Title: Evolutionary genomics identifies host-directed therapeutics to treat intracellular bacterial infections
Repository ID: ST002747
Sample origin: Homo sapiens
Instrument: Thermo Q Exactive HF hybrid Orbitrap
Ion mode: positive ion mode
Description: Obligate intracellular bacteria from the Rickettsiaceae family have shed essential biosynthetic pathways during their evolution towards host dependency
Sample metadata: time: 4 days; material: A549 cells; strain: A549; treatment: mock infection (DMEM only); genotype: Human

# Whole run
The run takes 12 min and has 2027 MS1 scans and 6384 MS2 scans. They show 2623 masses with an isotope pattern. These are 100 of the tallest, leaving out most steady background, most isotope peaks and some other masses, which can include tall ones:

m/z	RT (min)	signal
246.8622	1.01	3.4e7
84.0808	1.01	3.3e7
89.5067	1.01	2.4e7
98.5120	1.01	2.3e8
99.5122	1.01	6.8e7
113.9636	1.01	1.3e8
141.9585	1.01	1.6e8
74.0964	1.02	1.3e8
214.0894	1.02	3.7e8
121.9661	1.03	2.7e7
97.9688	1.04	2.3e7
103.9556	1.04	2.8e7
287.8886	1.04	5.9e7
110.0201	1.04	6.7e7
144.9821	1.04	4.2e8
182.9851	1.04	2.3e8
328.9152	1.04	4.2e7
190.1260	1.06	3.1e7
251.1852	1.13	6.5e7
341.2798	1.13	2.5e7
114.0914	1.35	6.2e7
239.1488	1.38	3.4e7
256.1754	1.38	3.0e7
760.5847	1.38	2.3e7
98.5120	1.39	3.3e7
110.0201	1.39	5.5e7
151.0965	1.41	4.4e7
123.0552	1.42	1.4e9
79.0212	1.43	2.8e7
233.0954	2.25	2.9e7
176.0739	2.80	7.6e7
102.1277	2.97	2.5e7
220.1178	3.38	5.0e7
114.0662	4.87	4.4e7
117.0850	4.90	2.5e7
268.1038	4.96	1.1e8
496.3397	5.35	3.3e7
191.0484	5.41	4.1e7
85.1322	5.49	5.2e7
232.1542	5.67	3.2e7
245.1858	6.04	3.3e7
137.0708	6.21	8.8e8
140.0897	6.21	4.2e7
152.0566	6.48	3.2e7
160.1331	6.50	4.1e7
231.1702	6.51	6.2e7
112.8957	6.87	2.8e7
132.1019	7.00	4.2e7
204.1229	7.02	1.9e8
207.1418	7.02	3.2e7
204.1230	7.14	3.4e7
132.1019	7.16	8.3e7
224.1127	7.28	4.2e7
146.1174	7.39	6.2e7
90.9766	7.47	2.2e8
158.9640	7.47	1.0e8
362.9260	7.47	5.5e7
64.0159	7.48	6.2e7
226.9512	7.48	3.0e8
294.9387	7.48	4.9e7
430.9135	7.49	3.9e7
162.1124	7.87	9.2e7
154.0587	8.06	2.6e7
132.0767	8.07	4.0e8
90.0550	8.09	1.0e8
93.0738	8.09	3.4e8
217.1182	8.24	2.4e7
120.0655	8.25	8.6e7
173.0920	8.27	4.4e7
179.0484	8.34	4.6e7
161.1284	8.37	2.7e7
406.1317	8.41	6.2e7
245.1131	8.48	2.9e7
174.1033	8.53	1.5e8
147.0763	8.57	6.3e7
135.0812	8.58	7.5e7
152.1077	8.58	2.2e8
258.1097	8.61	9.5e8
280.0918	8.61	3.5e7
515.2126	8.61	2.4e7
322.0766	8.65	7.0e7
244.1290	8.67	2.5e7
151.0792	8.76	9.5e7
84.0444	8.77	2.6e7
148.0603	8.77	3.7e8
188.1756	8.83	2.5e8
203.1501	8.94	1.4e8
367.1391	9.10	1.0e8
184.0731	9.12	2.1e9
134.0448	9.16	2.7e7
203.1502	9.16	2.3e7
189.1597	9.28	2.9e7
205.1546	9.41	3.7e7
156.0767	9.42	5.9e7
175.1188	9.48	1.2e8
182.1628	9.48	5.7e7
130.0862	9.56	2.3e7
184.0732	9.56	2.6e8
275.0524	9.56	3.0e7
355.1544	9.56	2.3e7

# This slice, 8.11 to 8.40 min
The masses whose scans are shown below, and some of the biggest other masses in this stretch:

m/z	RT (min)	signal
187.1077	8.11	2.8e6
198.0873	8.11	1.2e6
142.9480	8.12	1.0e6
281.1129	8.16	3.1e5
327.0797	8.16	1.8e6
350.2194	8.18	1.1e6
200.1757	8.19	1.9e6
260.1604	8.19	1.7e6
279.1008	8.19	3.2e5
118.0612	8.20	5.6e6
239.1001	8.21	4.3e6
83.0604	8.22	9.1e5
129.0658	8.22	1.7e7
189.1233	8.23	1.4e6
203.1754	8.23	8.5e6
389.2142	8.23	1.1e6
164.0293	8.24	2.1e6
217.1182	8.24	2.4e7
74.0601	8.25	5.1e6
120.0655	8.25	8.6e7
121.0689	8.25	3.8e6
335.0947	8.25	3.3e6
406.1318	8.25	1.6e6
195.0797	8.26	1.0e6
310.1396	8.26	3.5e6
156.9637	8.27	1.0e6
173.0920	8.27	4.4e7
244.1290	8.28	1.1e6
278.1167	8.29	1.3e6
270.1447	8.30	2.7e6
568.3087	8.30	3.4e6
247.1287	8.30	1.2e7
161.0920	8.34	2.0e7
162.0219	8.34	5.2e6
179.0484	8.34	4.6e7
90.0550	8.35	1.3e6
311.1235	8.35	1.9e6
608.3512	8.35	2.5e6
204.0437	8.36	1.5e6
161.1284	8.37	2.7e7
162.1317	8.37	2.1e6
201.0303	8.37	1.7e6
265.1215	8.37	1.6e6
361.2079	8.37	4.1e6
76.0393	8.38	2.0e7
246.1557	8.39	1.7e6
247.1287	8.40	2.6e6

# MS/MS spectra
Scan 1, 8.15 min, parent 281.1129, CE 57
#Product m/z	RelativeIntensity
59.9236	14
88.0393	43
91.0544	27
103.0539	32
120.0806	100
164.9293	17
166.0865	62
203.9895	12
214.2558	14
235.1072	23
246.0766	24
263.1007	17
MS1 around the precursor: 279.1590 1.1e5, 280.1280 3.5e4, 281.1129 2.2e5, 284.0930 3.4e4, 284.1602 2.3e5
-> Tentative: Asp-Phe (C13H16N2O5, [M+H]+), NC(CC(=O)O)C(O)=NC(Cc1ccccc1)C(=O)O, or a close isomer. Compound class: Carboxylic acids and derivatives.
Peaks: 88.0393 = C3H6NO2+ loss of C10H11NO3; 91.0544 = C7H7+ loss of C6H10N2O5; 120.0806 = C8H10N+ loss of C5H7NO5; 166.0865 = C9H12NO2+ loss of C4H5NO3; 235.1072 = C12H15N2O3+ loss of CH2O2; 246.0766 = C13H12NO4+ loss of H2O + NH3

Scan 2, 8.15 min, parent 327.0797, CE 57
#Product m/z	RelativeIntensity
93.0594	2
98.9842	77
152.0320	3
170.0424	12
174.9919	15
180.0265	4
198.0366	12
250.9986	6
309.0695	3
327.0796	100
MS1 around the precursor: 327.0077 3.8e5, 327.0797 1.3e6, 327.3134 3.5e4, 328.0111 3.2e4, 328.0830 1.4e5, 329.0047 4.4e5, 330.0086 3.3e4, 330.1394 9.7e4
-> Ion C11H16N2NaO8+, likely [M+Na]+ of C11H16N2O8; structure open. This scan alone may not settle the call.
Chance of each structure for C11H16N2O8 [M+Na]+: spaglumic acid, CC(=O)NC(CC(=O)O)C(=O)NC(CCC(=O)O)C(=O)O (9%); CC(=O)NC(CC(=O)NC(CCC(=O)O)C(=O)O)C(=O)O (6%); O=CNC(CCC(=O)O)C(=O)NC(CCC(=O)O)C(=O)O (in silico) (4%); not listed (81%)
Peaks: 152.0320 = C5H7NNaO3+ loss of C6H9NO5; 170.0424 = C5H9NNaO4+ loss of C6H7NO4; 180.0265 = C6H7NNaO4+ loss of C5H9NO4; 198.0366 = C6H9NNaO5+ loss of C5H7NO3; 309.0695 = C11H14N2NaO7+ loss of H2O; 327.0796 = precursor

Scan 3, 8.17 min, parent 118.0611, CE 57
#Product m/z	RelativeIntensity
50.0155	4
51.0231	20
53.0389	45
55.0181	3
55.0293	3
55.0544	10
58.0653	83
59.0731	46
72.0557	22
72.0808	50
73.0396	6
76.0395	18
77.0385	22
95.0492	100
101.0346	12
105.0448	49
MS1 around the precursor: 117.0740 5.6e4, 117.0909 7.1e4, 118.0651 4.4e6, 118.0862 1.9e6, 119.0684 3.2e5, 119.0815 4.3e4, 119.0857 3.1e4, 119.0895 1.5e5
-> Low-mass fragments fit 101.0346 C3H5N2O2+, 76.0395 C2H6NO2+, 73.0396 C2H5N2O+, 72.0557 C2H6N3+, 55.0544 C4H7+, 53.0389 C4H5+, 51.0231 C4H3+. The spectrum may be mixed.

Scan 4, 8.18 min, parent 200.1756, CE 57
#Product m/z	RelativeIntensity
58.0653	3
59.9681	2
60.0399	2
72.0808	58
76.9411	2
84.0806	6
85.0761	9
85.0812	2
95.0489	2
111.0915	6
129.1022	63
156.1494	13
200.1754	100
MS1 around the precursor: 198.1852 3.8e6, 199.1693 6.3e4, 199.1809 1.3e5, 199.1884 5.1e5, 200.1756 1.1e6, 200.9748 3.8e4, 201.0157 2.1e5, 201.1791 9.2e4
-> Ion formula C10H22N3O+; adduct and structure open.
Peaks: 58.0653 = C3H8N+ loss of C7H14N2O; 72.0808 = C4H10N+ loss of C6H12N2O; 84.0806 = C5H10N+ loss of C5H12N2O; 85.0761 = C4H9N2+ loss of C6H13NO; 111.0915 = C6H11N2+ loss of C4H11NO; 129.1022 = C6H13N2O+ loss of C4H9N; 156.1494 = C8H18N3+ loss of C2H4O; 200.1754 = precursor

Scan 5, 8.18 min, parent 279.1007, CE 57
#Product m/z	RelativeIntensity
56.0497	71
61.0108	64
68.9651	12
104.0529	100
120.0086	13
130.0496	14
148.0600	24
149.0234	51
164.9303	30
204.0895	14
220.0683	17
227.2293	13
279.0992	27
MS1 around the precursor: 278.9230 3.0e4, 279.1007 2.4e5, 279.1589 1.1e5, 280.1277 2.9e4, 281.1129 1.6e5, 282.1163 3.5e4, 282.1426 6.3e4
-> Tentatively Met-Glu, CSCCC(N)C(=O)NC(CCC(=O)O)C(=O)O or a related isomer (C10H18N2O5S, [M+H]+). Class: Carboxylic acids and derivatives.
Peaks: 56.0497 = C3H6N+; 61.0108 = C2H5S+; 104.0529 = C4H10NS+ loss of C6H9NO5; 130.0496 = C5H8NO3+ loss of C5H11NO2S; 148.0600 = C5H10NO4+ loss of C5H9NOS; 149.0234 = C8H5O3+; 279.0992 = precursor

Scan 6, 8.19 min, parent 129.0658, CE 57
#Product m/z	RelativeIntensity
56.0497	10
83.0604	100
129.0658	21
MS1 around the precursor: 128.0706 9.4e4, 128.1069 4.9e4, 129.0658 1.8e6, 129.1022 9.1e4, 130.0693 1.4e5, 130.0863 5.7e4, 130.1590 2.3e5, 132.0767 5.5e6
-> Ion C5H9N2O2+, likely [M+H]+ of C5H8N2O2; structure open. Class: Carboxylic acids and derivatives.
Chance of each structure for C5H8N2O2 [M+H]+: 3-methyl-4,5-dihydro-1H-pyrazole-5-carboxylic acid, CC1=NNC(C(=O)O)C1 (10%); 2-Amino-4-cyanobutanoic acid, N#CCCC(N)C(=O)O (6%); 2-methyl-4,5-dihydro-1H-imidazole-5-carboxylic acid, CC1=NCC(C(=O)O)N1 (5%); 1,4,5,6-tetrahydropyridazine-6-carboxylic acid, O=C(O)C1CCC=NN1 (4%); not listed (75%)
Peaks: 56.0497 = C3H6N+ loss of C2H3NO2; 83.0604 = C4H7N2+ loss of CH2O2; 129.0658 = precursor

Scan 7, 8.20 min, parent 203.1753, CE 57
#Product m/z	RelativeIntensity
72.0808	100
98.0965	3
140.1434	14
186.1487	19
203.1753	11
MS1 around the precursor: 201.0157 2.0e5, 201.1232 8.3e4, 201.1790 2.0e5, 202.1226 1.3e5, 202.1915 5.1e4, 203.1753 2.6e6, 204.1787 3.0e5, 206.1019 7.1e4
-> Ion C10H23N2O2+, likely [M+H]+ of C10H22N2O2; structure open. Class: Carboxylic acids and derivatives.
Chance of each structure for C10H22N2O2 [M+H]+: CC(C)CC(NCCCCN)C(=O)O (39%); not listed (61%)
Peaks: 72.0808 = C4H10N+ loss of C6H13NO2; 140.1434 = C9H18N+ loss of CH5NO2; 186.1487 = C10H20NO2+ loss of NH3; 203.1753 = precursor

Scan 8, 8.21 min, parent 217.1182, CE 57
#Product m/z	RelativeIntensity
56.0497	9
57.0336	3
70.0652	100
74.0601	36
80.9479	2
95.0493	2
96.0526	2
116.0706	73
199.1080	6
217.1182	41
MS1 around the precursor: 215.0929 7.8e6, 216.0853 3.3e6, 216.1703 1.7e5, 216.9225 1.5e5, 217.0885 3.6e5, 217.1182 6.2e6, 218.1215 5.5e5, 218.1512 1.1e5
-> Level 3: C9H16N2O4 | [M+H]+ | H-thr-pro-oh or isomer | CC(O)C(N)C(=O)N1CCCC1C(=O)O. Compound class: Organic acids and derivatives / Carboxylic acids and derivatives.
Peaks: 56.0497 = C3H6N+ loss of C6H11NO4; 70.0652 = C4H8N+ loss of C5H9NO4; 74.0601 = C3H8NO+ loss of C6H9NO3; 116.0706 = C5H10NO2+ loss of C4H7NO2; 199.1080 = C9H15N2O3+ loss of H2O; 217.1182 = precursor

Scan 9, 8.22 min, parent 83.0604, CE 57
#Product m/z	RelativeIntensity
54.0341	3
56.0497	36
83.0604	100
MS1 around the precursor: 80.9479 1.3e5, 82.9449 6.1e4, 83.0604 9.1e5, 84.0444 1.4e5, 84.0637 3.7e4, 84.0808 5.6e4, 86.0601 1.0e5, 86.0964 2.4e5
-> Ion C4H7N2+, likely [M+H]+ of C4H6N2; structure open.
Chance of each structure for C4H6N2 [M+H]+: Fomepizole, Cc1cn[nH]c1 (21%); 4-methylimidazole, Cc1cnc[nH]1 (7%); not listed (72%)
Peaks: 54.0341 = C3H4N+ loss of CH3N; 56.0497 = C3H6N+ loss of HCN; 83.0604 = precursor

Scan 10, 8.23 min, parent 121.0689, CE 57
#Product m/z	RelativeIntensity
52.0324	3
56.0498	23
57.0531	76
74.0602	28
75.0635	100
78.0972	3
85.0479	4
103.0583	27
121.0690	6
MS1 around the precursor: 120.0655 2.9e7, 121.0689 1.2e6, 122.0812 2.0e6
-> Ion formula C4H10NO3+; adduct and structure open. The selected precursor is its M+1 isotope peak.

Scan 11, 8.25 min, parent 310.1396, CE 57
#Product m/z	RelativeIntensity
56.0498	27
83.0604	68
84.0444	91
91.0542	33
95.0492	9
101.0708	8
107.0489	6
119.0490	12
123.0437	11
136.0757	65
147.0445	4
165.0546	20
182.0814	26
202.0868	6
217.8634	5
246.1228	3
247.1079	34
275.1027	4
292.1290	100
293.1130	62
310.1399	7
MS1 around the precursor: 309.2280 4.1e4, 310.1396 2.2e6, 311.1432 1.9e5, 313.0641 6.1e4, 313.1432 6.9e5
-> [M+H]+ of C14H19N3O5; probably Gln-Tyr, NC(=O)CCC(N)C(=O)NC(Cc1ccc(O)cc1)C(=O)O or a near isomer. Class: Carboxylic acids and derivatives.
Peaks: 56.0498 = C3H6N+; 83.0604 = C4H7N2+; 84.0444 = C4H6NO+; 91.0542 = C7H7+; 95.0492 = C6H7O+; 101.0708 = C4H9N2O+; 107.0489 = C7H7O+; 119.0490 = C8H7O+ loss of C6H13N3O4; 123.0437 = C7H7O2+ loss of C7H13N3O3; 136.0757 = C8H10NO+ loss of C6H10N2O4; 165.0546 = C9H9O3+ loss of C5H11N3O2; 182.0814 = C9H12NO3+ loss of C5H8N2O2; 202.0868 = C12H12NO2+ loss of C2H8N2O3; 247.1079 = C13H15N2O3+ loss of CH5NO2; 275.1027 = C14H15N2O4+ loss of H2O + NH3; 292.1290 = C14H18N3O4+ loss of H2O; 293.1130 = C14H17N2O5+ loss of NH3; 310.1399 = precursor

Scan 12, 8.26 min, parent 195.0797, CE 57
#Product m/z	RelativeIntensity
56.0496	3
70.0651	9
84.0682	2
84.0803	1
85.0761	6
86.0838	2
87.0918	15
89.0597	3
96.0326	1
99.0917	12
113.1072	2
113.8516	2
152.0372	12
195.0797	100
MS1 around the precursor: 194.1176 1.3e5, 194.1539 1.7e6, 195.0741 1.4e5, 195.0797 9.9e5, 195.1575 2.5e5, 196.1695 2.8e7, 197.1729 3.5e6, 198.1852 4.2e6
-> [M+H]+ of C6H14N2O3S, probably 2-piperazin-1-ylethanesulfonic acid, O=S(=O)(O)CCN1CCNCC1. Class: Diazinanes.
Chance of each structure for C6H14N2O3S [M+H]+: 2-piperazin-1-ylethanesulfonic acid, O=S(=O)(O)CCN1CCNCC1 (74%); not listed (26%)
Peaks: 56.0496 = C3H6N+ loss of C3H9NO3S; 70.0651 = C4H8N+ loss of C2H7NO3S; 84.0803 = C5H10N+ loss of CH5NO3S; 85.0761 = C4H9N2+ from *N1CCNCC1; 87.0918 = C4H11N2+ from *N1CCNCC1; 89.0597 = C4H9O2+ loss of C2H6N2OS; 99.0917 = C5H11N2+ from *CN1CCNCC1; 113.1072 = C6H13N2+ from *CCN1CCNCC1; 152.0372 = C4H10NO3S+ loss of C2H5N; 195.0797 = precursor

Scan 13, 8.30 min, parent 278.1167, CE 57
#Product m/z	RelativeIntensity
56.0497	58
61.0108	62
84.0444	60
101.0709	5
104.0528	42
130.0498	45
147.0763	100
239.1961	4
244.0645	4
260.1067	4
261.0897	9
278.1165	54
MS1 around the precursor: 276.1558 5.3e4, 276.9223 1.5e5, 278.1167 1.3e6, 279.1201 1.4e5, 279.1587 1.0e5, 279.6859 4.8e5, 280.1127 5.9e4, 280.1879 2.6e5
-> Tentatively H-Met-Gln-OH, CSCCC(N)C(=O)NC(CCC(N)=O)C(=O)O or a related isomer (C10H19N3O4S, [M+H]+). Class: Carboxylic acids and derivatives.
Peaks: 56.0497 = C3H6N+; 61.0108 = C2H5S+; 84.0444 = C4H6NO+ loss of C6H14N2O3S; 101.0709 = C4H9N2O+ loss of C6H11NO3S; 104.0528 = C4H10NS+ loss of C6H10N2O4; 130.0498 = C5H8NO3+ loss of C5H12N2OS; 147.0763 = C5H11N2O3+ loss of C5H9NOS; 261.0897 = C10H17N2O4S+ loss of NH3; 278.1165 = precursor

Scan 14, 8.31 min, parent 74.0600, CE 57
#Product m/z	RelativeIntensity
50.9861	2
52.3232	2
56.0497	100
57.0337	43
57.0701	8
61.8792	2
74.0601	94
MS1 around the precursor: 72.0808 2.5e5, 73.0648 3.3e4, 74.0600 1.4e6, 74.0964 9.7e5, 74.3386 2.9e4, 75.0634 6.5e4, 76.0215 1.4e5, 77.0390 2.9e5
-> Comes out with scan 8, whose fragments include this mass, so it may be a piece formed before the scan. Without that clue: Ion C3H8NO+, likely [M+H]+ of C3H7NO; structure open.
Chance of each structure for C3H7NO [M+H]+: Aminoacetone, CC(=O)CN (32%); not listed (68%)
Peaks: 56.0497 = C3H6N+ loss of H2O; 57.0337 = C3H5O+ loss of NH3; 74.0601 = precursor

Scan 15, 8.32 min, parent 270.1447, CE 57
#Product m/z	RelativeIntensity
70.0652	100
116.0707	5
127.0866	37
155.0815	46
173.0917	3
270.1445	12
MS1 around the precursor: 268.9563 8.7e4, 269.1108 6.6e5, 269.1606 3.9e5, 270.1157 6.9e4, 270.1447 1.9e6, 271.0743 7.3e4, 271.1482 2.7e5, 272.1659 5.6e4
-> [M+H]+ of C12H19N3O4; probably Gly-Pro-Pro, NCC(=O)N1CCCC1C(=O)N1CCCC1C(=O)O or a near isomer. Class: Polypeptides.
Peaks: 70.0652 = C4H8N+; 116.0707 = C5H10NO2+ loss of C7H10N2O2; 127.0866 = C6H11N2O+ loss of C6H9NO3; 155.0815 = C7H11N2O2+ loss of C5H9NO2; 270.1445 = precursor

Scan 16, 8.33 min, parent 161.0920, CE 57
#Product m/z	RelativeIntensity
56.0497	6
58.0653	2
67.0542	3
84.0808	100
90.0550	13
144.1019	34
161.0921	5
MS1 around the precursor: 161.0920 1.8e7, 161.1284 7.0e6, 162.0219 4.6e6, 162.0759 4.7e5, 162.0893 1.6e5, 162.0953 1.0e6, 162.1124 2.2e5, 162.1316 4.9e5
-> Tentatively alanyl-L-alanine, CC(N)C(=O)NC(C)C(=O)O or a related isomer (C6H12N2O3, [M+H]+). Class: Carboxylic acids and derivatives.
Chance of each structure for C6H12N2O3 [M+H]+: alanyl-L-alanine, CC(N)C(=O)NC(C)C(=O)O (48%); not listed (52%)
Peaks: 56.0497 = C3H6N+ loss of C3H7NO3; 84.0808 = C5H10N+ loss of CH3NO3; 90.0550 = C3H8NO2+ loss of C3H5NO; 161.0921 = precursor

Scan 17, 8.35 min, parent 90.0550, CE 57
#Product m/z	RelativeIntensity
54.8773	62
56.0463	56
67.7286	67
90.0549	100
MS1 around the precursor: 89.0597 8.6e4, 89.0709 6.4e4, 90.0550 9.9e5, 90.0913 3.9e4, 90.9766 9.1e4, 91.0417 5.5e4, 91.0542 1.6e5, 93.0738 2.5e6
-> Tentative composition C3H8NO2+. This scan alone may not settle the call. Some main peaks are unassigned, so the spectrum may be mixed.

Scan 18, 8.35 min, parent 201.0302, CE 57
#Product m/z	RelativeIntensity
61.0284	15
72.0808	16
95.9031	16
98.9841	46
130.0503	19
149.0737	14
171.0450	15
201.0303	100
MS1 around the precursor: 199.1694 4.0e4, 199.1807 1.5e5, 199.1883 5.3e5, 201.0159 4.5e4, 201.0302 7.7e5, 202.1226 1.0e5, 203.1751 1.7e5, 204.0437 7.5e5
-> [M+Na]+ of C5H10N2O3S; probably Cys-gly, NC(CS)C(=O)NCC(=O)O or a near isomer. Class: Carboxylic acids and derivatives. Another ion of the same compound would help confirm this.
Peaks: 61.0284 = C2H5O2+ loss of C3H5N2NaOS; 72.0808 = C4H10N+ loss of CNNaO3S; 130.0503 = C5H8NO3+ loss of H2NNaS; 201.0303 = precursor

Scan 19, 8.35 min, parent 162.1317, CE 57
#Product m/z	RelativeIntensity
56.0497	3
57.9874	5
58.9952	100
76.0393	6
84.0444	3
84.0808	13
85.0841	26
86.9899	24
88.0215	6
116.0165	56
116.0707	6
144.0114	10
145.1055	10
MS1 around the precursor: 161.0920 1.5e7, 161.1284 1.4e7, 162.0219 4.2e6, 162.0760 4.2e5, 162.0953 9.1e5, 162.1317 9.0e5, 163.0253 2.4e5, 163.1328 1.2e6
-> Ion formula C7H17N2O2+; adduct and structure open. The selected precursor is its M+1 isotope peak. The spectrum may be mixed.

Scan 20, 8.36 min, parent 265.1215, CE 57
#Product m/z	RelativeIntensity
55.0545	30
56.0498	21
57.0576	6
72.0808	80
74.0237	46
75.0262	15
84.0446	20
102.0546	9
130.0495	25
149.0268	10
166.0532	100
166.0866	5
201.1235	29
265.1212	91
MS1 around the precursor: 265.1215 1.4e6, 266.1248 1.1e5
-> Tentatively CC(C)C(N)C(=O)NC(CC[S+](C)[O-])C(=O)O or a related isomer (C10H20N2O4S, [M+H]+). Class: Carboxylic acids and derivatives.
Peaks: 55.0545 = C4H7+; 56.0498 = C3H6N+; 72.0808 = C4H10N+ loss of C6H11NO4S; 74.0237 = C2H4NO2+ loss of C8H17NO2S; 84.0446 = C4H6NO+ loss of C6H15NO3S; 102.0546 = C4H8NO2+ loss of C6H13NO2S; 130.0495 = C5H8NO3+ loss of C5H13NOS; 149.0268 = C5H9O3S+ loss of C5H12N2O; 166.0532 = C5H12NO3S+ loss of C5H9NO; 166.0866 = C9H12NO2+; 201.1235 = C9H17N2O3+ loss of CH4OS; 265.1212 = precursor

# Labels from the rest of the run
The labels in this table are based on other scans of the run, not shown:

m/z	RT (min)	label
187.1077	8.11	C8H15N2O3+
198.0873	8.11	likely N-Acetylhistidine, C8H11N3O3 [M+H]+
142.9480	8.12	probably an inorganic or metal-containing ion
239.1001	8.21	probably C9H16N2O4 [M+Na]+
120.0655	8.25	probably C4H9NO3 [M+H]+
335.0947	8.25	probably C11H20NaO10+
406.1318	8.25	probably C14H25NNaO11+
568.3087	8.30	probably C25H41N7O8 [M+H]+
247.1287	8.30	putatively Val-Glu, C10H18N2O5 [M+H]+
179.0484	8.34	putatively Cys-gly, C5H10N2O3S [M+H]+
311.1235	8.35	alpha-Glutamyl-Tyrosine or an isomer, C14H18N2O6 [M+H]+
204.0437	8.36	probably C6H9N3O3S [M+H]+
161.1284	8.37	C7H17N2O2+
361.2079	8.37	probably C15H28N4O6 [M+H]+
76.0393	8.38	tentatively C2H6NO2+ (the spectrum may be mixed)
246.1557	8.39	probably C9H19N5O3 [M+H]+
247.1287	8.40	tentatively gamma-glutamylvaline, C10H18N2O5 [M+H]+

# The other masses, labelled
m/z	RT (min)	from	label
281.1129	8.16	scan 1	tentatively Asp-Phe or an isomer, C13H16N2O5 [M+H]+
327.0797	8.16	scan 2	probably C11H16N2O8 [M+Na]+
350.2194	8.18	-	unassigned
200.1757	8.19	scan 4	C10H22N3O+
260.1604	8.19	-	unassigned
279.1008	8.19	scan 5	tentatively Met-Glu or an isomer, C10H18N2O5S [M+H]+
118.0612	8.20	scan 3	unassigned
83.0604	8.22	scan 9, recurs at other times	probably C4H6N2 [M+H]+ (perhaps background, or a peak's tail)
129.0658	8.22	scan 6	probably C5H8N2O2 [M+H]+
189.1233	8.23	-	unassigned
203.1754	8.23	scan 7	probably C10H22N2O2 [M+H]+
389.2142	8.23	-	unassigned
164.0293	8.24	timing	probably [M+2Na-H]+ of the molecule that gives 120.0655 (C4H9NO3)
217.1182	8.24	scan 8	tentatively H-thr-pro-oh or an isomer, C9H16N2O4 [M+H]+
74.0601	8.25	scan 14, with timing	C3H8NO+, probably an in-source fragment of the molecule that gives 217.1182 (tentatively H-thr-pro-oh or an isomer)
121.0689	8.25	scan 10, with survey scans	probably an isotope peak of 120.0655
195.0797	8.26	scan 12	likely 2-piperazin-1-ylethanesulfonic acid, C6H14N2O3S [M+H]+, usually a lab contaminant
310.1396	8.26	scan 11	likely Gln-Tyr or an isomer, C14H19N3O5 [M+H]+
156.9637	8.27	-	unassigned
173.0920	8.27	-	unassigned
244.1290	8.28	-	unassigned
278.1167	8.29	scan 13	tentatively H-Met-Gln-OH or an isomer, C10H19N3O4S [M+H]+
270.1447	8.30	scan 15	likely Gly-Pro-Pro or an isomer, C12H19N3O4 [M+H]+
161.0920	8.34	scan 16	tentatively alanyl-L-alanine or an isomer, C6H12N2O3 [M+H]+
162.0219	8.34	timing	probably [M+H-NH3]+ of the molecule that gives 179.0484 (putatively Cys-gly)
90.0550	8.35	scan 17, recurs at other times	tentatively C3H8NO2+ (the spectrum may be mixed) (perhaps background, or a peak's tail)
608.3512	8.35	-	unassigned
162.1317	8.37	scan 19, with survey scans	probably an isotope peak of 161.1284
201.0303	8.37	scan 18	likely Cys-gly or an isomer, C5H10N2O3S [M+Na]+
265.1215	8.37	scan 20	tentatively CC(C)C(N)C(=O)NC(CC[S+](C)[O-])C(=O)O or an isomer, C10H20N2O4S [M+H]+

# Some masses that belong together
- At 8.24 min, 2 masses probably come from one molecule, tentatively H-thr-pro-oh or an isomer (C9H16N2O4): 217.1182 [M+H]+ and 74.0601 fragment.
- At 8.25 min, 2 masses probably come from one molecule, C4H9NO3: 120.0655 [M+H]+ and 164.0293 [M+2Na-H]+.
- At 8.34 min, 2 masses probably come from one molecule, putatively Cys-gly (C5H10N2O3S): 179.0484 [M+H]+ and 162.0219 [M+H-NH3]+.